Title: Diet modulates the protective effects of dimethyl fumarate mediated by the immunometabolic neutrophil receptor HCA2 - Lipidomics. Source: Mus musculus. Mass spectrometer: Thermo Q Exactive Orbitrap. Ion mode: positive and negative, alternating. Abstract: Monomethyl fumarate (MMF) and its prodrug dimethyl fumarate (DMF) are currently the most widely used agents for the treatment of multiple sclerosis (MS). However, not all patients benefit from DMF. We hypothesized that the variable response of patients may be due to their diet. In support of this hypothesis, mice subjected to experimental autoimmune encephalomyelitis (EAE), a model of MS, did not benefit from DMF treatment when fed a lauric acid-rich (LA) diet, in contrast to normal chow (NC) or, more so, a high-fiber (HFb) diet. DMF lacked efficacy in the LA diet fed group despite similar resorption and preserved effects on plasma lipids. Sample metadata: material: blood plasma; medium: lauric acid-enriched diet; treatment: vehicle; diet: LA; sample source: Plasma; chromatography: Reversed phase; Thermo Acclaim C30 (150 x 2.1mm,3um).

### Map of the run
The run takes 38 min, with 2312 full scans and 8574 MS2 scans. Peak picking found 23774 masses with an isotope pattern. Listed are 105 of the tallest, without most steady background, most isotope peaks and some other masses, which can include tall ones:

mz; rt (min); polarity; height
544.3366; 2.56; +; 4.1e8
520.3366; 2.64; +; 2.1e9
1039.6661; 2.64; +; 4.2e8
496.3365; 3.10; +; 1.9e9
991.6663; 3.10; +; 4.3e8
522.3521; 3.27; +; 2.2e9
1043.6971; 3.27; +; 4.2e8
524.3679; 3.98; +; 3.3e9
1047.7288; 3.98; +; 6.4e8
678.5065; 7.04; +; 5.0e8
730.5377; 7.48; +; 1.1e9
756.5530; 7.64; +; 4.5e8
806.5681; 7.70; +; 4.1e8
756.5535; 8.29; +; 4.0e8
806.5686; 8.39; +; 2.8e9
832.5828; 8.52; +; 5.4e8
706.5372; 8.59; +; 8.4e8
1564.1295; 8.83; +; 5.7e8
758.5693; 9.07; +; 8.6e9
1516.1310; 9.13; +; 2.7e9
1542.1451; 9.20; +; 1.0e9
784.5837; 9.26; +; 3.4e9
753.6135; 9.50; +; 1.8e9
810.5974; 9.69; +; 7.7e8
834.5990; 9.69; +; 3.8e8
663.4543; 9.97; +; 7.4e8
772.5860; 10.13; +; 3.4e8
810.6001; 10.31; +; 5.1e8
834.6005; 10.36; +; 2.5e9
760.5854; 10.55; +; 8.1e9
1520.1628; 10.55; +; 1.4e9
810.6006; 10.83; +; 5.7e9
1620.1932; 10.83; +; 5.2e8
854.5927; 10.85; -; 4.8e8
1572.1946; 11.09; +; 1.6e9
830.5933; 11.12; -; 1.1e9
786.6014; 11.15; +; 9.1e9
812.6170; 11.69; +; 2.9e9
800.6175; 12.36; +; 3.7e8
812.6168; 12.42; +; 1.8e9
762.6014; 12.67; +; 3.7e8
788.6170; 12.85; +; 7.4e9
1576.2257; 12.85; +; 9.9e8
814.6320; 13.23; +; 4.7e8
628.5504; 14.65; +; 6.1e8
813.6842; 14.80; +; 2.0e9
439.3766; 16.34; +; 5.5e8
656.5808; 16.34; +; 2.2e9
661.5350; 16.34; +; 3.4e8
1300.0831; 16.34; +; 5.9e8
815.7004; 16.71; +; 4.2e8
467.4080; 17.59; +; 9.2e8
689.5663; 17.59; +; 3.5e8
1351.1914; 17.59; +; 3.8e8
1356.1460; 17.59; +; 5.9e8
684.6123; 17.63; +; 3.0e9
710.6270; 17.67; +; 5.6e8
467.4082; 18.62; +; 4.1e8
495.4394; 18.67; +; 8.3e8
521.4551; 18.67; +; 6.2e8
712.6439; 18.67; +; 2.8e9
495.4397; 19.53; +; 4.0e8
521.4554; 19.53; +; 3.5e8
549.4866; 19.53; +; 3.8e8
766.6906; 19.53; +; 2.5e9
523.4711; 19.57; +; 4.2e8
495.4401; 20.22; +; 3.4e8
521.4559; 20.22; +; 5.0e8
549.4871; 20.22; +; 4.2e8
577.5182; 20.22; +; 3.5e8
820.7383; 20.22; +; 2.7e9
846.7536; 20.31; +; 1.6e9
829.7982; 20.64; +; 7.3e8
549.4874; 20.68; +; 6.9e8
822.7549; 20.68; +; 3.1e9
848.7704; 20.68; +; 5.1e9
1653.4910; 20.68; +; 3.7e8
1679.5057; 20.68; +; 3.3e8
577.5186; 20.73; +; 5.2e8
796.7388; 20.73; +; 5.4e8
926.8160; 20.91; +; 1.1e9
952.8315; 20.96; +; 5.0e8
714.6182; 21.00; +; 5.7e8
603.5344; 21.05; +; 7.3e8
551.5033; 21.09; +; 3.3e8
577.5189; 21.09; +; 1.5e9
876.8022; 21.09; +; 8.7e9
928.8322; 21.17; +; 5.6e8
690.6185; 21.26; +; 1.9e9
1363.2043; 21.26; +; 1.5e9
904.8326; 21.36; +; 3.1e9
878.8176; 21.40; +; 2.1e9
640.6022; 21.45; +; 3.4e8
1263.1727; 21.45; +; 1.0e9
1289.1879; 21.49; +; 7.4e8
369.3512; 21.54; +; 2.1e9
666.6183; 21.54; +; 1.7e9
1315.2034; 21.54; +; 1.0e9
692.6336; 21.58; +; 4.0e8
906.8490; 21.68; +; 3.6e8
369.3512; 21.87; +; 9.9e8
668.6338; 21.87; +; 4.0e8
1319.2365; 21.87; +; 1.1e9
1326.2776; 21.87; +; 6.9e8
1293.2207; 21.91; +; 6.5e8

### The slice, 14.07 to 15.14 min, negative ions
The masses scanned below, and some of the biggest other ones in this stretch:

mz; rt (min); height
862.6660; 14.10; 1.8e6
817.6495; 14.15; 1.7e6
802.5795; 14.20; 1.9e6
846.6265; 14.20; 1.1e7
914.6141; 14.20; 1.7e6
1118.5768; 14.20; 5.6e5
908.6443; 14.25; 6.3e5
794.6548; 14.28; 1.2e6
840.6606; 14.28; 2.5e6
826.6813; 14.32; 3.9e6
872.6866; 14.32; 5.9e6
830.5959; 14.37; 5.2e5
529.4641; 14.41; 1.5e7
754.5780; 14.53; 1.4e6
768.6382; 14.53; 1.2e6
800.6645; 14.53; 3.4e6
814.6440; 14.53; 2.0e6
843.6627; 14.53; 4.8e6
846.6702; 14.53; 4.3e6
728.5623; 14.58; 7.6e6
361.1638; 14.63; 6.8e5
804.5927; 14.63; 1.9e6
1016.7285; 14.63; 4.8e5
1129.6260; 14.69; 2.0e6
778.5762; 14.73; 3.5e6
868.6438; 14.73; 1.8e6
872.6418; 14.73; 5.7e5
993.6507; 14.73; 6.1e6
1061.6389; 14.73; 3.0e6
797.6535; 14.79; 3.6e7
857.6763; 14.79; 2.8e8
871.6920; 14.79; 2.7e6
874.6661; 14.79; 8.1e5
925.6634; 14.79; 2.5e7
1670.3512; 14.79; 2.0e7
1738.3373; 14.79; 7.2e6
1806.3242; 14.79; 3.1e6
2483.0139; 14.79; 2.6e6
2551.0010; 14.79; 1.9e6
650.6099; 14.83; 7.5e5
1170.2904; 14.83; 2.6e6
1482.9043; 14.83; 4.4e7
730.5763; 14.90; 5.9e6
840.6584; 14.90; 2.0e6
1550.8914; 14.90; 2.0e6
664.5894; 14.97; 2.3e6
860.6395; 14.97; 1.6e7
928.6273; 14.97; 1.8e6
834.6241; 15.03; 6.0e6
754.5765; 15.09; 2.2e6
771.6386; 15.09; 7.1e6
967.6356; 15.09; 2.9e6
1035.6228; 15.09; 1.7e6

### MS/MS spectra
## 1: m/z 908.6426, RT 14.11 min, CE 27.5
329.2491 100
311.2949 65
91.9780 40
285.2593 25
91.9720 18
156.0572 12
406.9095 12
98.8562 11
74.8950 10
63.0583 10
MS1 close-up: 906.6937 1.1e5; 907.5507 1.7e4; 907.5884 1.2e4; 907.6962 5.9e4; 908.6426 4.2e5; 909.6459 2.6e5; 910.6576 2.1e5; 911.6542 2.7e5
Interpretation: Lipid PC 42:5 (C50H90NO8P, [M+HCOO]-); chains and positions are not fixed.
Peak formulas, by exact mass: 285.2593 C21H33-; 311.2949 C20H39O2-; 329.2491 C22H33O2-

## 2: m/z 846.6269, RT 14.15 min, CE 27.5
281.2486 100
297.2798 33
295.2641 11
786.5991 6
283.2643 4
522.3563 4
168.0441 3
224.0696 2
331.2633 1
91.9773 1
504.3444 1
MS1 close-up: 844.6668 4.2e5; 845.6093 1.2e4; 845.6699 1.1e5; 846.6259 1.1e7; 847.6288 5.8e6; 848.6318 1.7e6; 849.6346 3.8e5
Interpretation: Fragments are those of a phosphatidylcholine. Mass fits PC 18:1_19:0, C45H88NO8P, as [M+HCOO]-.
Peak formulas, by exact mass: 281.2486 C18H33O2-; 283.2643 C18H35O2-; 295.2641 C19H35O2-; 297.2798 C19H37O2-; 522.3563 C26H53NO7P-; 786.5991 C44H85NO8P- loss of C2H4O2

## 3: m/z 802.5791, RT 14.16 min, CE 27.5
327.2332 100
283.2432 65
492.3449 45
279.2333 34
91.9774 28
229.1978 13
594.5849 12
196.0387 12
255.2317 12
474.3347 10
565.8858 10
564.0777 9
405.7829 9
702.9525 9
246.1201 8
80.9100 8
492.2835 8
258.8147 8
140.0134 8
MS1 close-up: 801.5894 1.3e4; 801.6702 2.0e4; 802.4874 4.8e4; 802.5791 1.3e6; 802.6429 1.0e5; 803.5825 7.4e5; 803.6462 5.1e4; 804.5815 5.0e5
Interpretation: C47H81NO7P-; most likely C47H82NO7P as [M-H]-. No structure assigned.
Peak formulas, by exact mass: 196.0387 C5H11NO5P-; 229.1978 C17H25-; 255.2317 C16H31O2-; 279.2333 C18H31O2-; 283.2432 C21H31-; 474.3347 C25H49NO5P-; 492.3449 C25H51NO6P-; 594.5849 C38H76NO3-

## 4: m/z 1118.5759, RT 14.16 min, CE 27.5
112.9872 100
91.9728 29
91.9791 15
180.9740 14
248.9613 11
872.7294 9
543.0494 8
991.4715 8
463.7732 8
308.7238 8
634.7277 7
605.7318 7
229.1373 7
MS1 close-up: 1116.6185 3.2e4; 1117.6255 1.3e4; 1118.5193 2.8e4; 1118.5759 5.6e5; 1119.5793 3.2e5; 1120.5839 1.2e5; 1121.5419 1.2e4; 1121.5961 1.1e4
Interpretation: Ion formula probably C52H76N15O13-.
Peak formulas, by exact mass: 112.9872 C4HO4-; 180.9740 C2HN2O8-

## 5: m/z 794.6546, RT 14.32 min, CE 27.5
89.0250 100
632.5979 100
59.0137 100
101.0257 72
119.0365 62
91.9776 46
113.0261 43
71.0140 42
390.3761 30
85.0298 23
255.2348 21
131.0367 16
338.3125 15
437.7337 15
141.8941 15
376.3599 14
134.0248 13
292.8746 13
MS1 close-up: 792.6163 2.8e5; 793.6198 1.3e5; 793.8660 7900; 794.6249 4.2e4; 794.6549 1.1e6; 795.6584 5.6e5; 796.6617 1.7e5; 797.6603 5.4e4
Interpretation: Lipid HexCer 41:2;O2 (C47H89NO8, [M-H]-); chains and positions are not fixed.
Peak formulas, by exact mass: 59.0137 C2H3O2-; 71.0140 C3H3O2-; 85.0298 C4H5O2-; 89.0250 C3H5O3-; 101.0257 C4H5O3-; 113.0261 C5H5O3-; 119.0365 C4H7O4-; 131.0367 C5H7O4-; 134.0248 C7H4NO2-; 255.2348 C16H31O2-; 376.3599 C25H46NO-; 390.3761 C26H48NO-; 632.5979 C41H78NO3-

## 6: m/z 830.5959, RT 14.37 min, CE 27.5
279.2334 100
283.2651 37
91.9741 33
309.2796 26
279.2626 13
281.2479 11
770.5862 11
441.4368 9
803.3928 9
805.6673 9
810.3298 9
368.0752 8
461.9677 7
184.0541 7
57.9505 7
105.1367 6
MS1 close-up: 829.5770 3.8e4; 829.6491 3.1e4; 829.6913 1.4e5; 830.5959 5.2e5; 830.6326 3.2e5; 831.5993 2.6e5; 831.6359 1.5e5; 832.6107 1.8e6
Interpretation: Composition C45H85NO10P-; not identified further.
Peak formulas, by exact mass: 279.2334 C18H31O2-; 281.2479 C18H33O2-; 283.2651 C18H35O2-; 309.2796 C20H37O2-

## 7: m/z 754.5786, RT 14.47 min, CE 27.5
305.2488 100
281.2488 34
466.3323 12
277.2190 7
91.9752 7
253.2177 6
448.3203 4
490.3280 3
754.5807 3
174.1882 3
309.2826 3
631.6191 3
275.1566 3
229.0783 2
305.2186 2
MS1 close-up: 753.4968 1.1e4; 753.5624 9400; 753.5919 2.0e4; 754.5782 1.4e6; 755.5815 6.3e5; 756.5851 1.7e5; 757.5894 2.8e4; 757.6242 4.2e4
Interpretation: C43H81NO7P-; most likely C43H82NO7P as [M-H]-. No structure assigned.
Peak formulas, by exact mass: 253.2177 C16H29O2-; 277.2190 C18H29O2-; 281.2488 C18H33O2-; 305.2488 C20H33O2-; 448.3203 C23H47NO5P-; 466.3323 C23H49NO6P-; 754.5807 C43H81NO7P- (precursor)

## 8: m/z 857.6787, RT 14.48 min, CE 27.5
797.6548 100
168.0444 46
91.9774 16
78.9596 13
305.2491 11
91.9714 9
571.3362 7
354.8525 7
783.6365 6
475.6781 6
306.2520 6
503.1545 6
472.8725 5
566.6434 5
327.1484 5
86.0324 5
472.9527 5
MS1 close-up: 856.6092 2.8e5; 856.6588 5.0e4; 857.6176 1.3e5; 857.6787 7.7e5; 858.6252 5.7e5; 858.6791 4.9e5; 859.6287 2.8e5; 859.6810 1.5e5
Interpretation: SM 42:2;O2, C47H93N2O6P, [M+HCOO]-; sphingomyelin by its class-specific fragments.
Peak formulas, by exact mass: 78.9596 O3P-; 168.0444 C4H11NO4P-; 305.2491 C20H33O2-; 783.6365 C45H88N2O6P- loss of C3H6O2; 797.6548 C46H90N2O6P- loss of C2H4O2

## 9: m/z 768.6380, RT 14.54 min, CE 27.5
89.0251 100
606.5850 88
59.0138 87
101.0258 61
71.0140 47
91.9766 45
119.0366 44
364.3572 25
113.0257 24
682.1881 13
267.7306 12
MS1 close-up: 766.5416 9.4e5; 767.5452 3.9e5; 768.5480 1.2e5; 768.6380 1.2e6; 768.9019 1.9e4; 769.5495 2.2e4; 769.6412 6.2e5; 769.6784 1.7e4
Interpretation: C45H86NO8-; most likely C45H87NO8 as [M-H]-. No structure assigned. Likely class: Sphingolipids.
Peak formulas, by exact mass: 59.0138 C2H3O2-; 71.0140 C3H3O2-; 89.0251 C3H5O3-; 101.0258 C4H5O3-; 113.0257 C5H5O3-; 119.0366 C4H7O4-; 364.3572 C24H46NO-; 606.5850 C39H76NO3-

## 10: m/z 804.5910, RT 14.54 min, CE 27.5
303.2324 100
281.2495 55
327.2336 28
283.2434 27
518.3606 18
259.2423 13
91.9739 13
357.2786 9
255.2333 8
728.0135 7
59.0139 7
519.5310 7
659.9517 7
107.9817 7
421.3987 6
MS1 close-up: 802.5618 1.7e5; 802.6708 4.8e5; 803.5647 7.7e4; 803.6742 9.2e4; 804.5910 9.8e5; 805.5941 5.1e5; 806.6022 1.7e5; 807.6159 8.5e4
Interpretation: C47H83NO7P-; most likely C47H84NO7P as [M-H]-. No structure assigned.
Peak formulas, by exact mass: 59.0139 C2H3O2-; 255.2333 C16H31O2-; 259.2423 C19H31-; 281.2495 C18H33O2-; 283.2434 C21H31-; 303.2324 C20H31O2-; 357.2786 C24H37O2-; 518.3606 C27H53NO6P-

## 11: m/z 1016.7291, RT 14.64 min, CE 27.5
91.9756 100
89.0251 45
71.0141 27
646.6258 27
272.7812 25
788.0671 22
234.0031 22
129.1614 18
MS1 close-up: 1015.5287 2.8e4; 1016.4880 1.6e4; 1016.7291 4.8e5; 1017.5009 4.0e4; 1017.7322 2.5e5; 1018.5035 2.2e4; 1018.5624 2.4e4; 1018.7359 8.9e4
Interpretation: By mass alone: 89.0251 C3H5O3-, 71.0141 C3H3O2-. Often a marker: 89.0251 (lactate); isomers are possible. No confident formula. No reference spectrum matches.

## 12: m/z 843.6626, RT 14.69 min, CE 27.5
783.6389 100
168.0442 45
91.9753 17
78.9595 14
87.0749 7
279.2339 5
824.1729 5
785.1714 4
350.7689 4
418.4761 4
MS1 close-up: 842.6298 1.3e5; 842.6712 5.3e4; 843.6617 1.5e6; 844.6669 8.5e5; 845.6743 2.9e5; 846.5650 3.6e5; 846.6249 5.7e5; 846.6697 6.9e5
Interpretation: sphingomyelin; SM 41:2;O2; C46H91N2O6P; [M+HCOO]-.
Peak formulas, by exact mass: 78.9595 O3P-; 168.0442 C4H11NO4P-; 279.2339 C18H31O2-; 783.6389 C45H88N2O6P- loss of C2H4O2

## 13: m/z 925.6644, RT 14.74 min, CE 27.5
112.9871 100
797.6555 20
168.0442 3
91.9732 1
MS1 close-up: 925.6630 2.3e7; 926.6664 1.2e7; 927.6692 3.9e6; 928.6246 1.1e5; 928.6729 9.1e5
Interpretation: This mass peaks at the same time as that of scan 8, and the two masses fit one molecule, C47H93N2O6P, as [M+HCOO]- there and [M+HCOO+HCOONa]- here. That would make the ion C49H95N2NaO10P-.

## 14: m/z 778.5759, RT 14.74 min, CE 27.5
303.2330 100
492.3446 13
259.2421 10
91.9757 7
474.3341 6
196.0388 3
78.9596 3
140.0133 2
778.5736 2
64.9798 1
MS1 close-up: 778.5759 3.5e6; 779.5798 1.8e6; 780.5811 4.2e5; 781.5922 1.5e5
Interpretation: C45H81NO7P-; most likely C45H82NO7P as [M-H]-. No structure assigned.
Peak formulas, by exact mass: 259.2421 C19H31-; 303.2330 C20H31O2-; 474.3341 C25H49NO5P-; 492.3446 C25H51NO6P-; 778.5736 C45H81NO7P- (precursor)

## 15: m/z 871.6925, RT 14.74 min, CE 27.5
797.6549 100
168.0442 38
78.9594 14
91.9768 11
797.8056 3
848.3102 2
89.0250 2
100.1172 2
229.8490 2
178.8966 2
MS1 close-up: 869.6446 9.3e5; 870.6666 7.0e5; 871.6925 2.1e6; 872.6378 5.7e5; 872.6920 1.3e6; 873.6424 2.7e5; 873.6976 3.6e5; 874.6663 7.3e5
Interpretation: C49H96N2O8P-; most likely C47H93N2O6P as [M+CH3COO]-. No structure assigned.
Peak formulas, by exact mass: 78.9594 O3P-; 168.0442 C4H11NO4P-; 797.6549 C46H90N2O6P- loss of C3H6O2

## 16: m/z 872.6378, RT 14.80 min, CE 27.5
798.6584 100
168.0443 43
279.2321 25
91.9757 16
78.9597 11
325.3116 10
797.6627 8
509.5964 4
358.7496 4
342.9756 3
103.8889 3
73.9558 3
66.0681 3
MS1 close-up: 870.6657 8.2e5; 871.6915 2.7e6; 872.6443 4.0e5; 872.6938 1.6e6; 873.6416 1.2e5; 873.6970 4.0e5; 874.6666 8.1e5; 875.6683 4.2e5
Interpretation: Composition C48H91NO10P-; not identified further. The spectrum may be mixed.
Peak formulas, by exact mass: 78.9597 O3P-; 168.0443 C4H11NO4P-; 279.2321 C18H31O2-; 325.3116 C21H41O2-

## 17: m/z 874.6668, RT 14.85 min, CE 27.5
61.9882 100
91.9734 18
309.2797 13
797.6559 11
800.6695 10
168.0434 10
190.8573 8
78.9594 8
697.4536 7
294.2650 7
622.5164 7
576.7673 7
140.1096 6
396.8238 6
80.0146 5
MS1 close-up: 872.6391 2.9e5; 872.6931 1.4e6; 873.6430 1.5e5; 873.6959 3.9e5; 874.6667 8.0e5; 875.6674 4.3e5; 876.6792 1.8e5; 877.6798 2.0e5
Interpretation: This mass peaks at the same time as that of scan 8, and the two masses fit one molecule, C47H93N2O6P, as [M+HCOO]- there and [M+NO3]- here. Without that clue: Losses from the precursor: C2H2O3 to 800.6695. By mass alone: 140.1096 C8H14NO-, 80.0146 C4H2NO-. No confident formula. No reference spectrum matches.

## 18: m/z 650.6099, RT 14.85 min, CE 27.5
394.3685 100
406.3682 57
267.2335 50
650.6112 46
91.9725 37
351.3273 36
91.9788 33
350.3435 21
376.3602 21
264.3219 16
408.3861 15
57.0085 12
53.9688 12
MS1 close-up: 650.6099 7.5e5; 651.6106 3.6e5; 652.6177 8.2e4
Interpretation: Ion formula probably C41H80NO4-.
Peak formulas, by exact mass: 267.2335 C17H31O2-; 350.3435 C23H44NO-; 351.3273 C23H43O2-; 376.3602 C25H46NO-; 394.3685 C25H48NO2-; 406.3682 C26H48NO2-; 408.3861 C26H50NO2-; 650.6112 C41H80NO4- (precursor)

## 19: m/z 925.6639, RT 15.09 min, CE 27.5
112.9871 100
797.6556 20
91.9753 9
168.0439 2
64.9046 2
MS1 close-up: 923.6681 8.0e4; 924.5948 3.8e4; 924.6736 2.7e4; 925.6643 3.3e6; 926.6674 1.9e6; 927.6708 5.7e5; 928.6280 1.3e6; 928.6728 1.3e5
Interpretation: This mass peaks at the same time as that of scan 8, and together they fit one molecule, C47H93N2O6P, as [M+HCOO]- there and [M+HCOO+HCOONa]- here. The ion is then C49H95N2NaO10P-.

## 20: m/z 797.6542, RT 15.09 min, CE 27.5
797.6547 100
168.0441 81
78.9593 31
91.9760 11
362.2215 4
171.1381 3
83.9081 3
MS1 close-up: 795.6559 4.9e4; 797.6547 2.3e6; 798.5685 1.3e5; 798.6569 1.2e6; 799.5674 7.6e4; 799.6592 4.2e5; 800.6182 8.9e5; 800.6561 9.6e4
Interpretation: This mass peaks at the same time as that of scan 8, which has this ion among its fragments, so it may be a piece formed before the scan. Without that clue: Probably SM 41:2;O2, C46H91N2O6P, as [M-H]-.
Peak formulas, by exact mass: 78.9593 O3P-; 168.0441 C4H11NO4P-; 797.6547 C46H90N2O6P- (precursor)

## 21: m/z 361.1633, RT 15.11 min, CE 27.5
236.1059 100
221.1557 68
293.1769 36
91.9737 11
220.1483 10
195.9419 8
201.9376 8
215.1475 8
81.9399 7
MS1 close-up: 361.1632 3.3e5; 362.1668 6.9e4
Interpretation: C18H26NaO6-; most likely C17H26O4 as [M-H+HCOONa]-. No structure assigned. This ion alone may not settle the call.
Peak formulas, by exact mass: 221.1557 C14H21O2-; 293.1769 C17H25O4- loss of CHNaO2

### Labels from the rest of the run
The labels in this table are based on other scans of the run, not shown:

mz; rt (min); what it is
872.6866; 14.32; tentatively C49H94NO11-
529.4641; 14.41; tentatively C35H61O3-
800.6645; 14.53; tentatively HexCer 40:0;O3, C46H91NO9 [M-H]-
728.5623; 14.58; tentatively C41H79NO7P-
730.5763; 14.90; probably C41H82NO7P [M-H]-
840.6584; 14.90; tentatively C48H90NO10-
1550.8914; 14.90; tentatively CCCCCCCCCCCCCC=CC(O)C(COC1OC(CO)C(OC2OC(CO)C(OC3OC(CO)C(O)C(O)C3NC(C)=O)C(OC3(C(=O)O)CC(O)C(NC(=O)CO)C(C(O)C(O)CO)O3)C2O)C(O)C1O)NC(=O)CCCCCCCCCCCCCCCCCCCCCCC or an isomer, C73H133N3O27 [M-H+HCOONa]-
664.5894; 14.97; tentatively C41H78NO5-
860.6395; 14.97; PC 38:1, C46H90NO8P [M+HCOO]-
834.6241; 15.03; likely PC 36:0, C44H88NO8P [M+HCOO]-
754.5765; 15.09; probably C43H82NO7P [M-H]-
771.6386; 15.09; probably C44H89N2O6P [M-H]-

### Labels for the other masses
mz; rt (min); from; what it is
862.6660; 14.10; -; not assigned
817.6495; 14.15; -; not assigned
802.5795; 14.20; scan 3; probably C47H82NO7P [M-H]-
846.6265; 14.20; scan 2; PC 18:1_19:0, C45H88NO8P [M+HCOO]-
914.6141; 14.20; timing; probably [M+HCOO+HCOONa]- of the molecule that gives 846.6265 (PC 18:1_19:0)
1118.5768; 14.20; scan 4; tentatively C52H76N15O13-
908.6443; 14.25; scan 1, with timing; PC 42:5, C50H90NO8P [M+HCOO]-, though it may just be [M+CF3COO]- of the molecule that gives 794.6548 (HexCer 41:2;O2)
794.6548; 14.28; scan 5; HexCer 41:2;O2, C47H89NO8 [M-H]-
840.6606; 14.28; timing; probably [M+HCOO]- of the molecule that gives 794.6548 (HexCer 41:2;O2)
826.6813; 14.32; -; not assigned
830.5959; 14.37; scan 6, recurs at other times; C45H85NO10P- (perhaps background, or a peak's tail)
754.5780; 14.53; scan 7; probably C43H82NO7P [M-H]-
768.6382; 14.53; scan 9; probably C45H87NO8 [M-H]-
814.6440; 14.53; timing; probably [M+HCOO]- of the molecule that gives 768.6382 (C45H87NO8)
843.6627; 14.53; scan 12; SM 41:2;O2, C46H91N2O6P [M+HCOO]-
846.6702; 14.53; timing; probably [M+HCOO]- of the molecule that gives 800.6645 (tentatively HexCer 40:0;O3)
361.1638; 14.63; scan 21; probably C17H26O4 [M-H+HCOONa]-
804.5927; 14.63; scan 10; probably C47H84NO7P [M-H]-
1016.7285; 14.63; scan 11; not assigned
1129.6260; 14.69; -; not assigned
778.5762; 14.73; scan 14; probably C45H82NO7P [M-H]-
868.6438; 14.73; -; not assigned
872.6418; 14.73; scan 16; C48H91NO10P- (the spectrum may be mixed)
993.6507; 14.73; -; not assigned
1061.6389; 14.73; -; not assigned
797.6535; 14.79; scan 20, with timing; likely SM 41:2;O2, C46H91N2O6P [M-H]-, though it may just be an in-source fragment of the molecule that gives 857.6763 (SM 42:2;O2)
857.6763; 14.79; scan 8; SM 42:2;O2, C47H93N2O6P [M+HCOO]-
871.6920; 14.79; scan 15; probably C47H93N2O6P [M+CH3COO]-
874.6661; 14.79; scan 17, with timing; probably [M+NO3]- of the molecule that gives 857.6763 (SM 42:2;O2)
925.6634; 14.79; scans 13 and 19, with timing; probably [M+HCOO+HCOONa]- of the molecule that gives 857.6763 (SM 42:2;O2)
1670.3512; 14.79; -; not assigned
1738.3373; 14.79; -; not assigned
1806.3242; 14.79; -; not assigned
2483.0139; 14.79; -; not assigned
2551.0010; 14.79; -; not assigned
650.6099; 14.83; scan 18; tentatively C41H80NO4-
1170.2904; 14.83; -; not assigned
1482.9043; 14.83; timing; probably [M-H]- of the molecule that gives 1550.8914 (C73H133N3O27)
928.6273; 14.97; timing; probably [M+HCOO+HCOONa]- of the molecule that gives 860.6395 (PC 38:1)
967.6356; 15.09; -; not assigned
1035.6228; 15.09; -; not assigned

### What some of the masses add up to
- At 14.20 min, 2 masses probably come from one molecule, PC 18:1_19:0 (C45H88NO8P): 846.6265 [M+HCOO]- and 914.6141 [M+HCOO+HCOONa]-.
- At 14.28 min, 2 masses probably come from one molecule, HexCer 41:2;O2 (C47H89NO8): 794.6548 [M-H]- and 840.6606 [M+HCOO]-.
- At 14.53 min, 2 masses probably come from one molecule, tentatively HexCer 40:0;O3 (C46H91NO9): 800.6645 [M-H]- and 846.6702 [M+HCOO]-.
- At 14.53 min, 2 masses probably come from one molecule, C45H87NO8: 768.6382 [M-H]- and 814.6440 [M+HCOO]-.
- At 14.79 min, 3 masses probably come from one molecule, SM 42:2;O2 (C47H93N2O6P): 857.6763 [M+HCOO]-, 874.6661 [M+NO3]- and 925.6634 [M+HCOO+HCOONa]-.
- At 14.90 min, 2 masses probably come from one molecule, tentatively CCCCCCCCCCCCCC=CC(O)C(COC1OC(CO)C(OC2OC(CO)C(OC3OC(CO)C(O)C(O)C3NC(C)=O)C(OC3(C(=O)O)CC(O)C(NC(=O)CO)C(C(O)C(O)CO)O3)C2O)C(O)C1O)NC(=O)CCCCCCCCCCCCCCCCCCCCCCC or an isomer (C73H133N3O27): 1550.8914 [M-H+HCOONa]- and 1482.9043 [M-H]-.
- At 14.97 min, 2 masses probably come from one molecule, PC 38:1 (C46H90NO8P): 860.6395 [M+HCOO]- and 928.6273 [M+HCOO+HCOONa]-.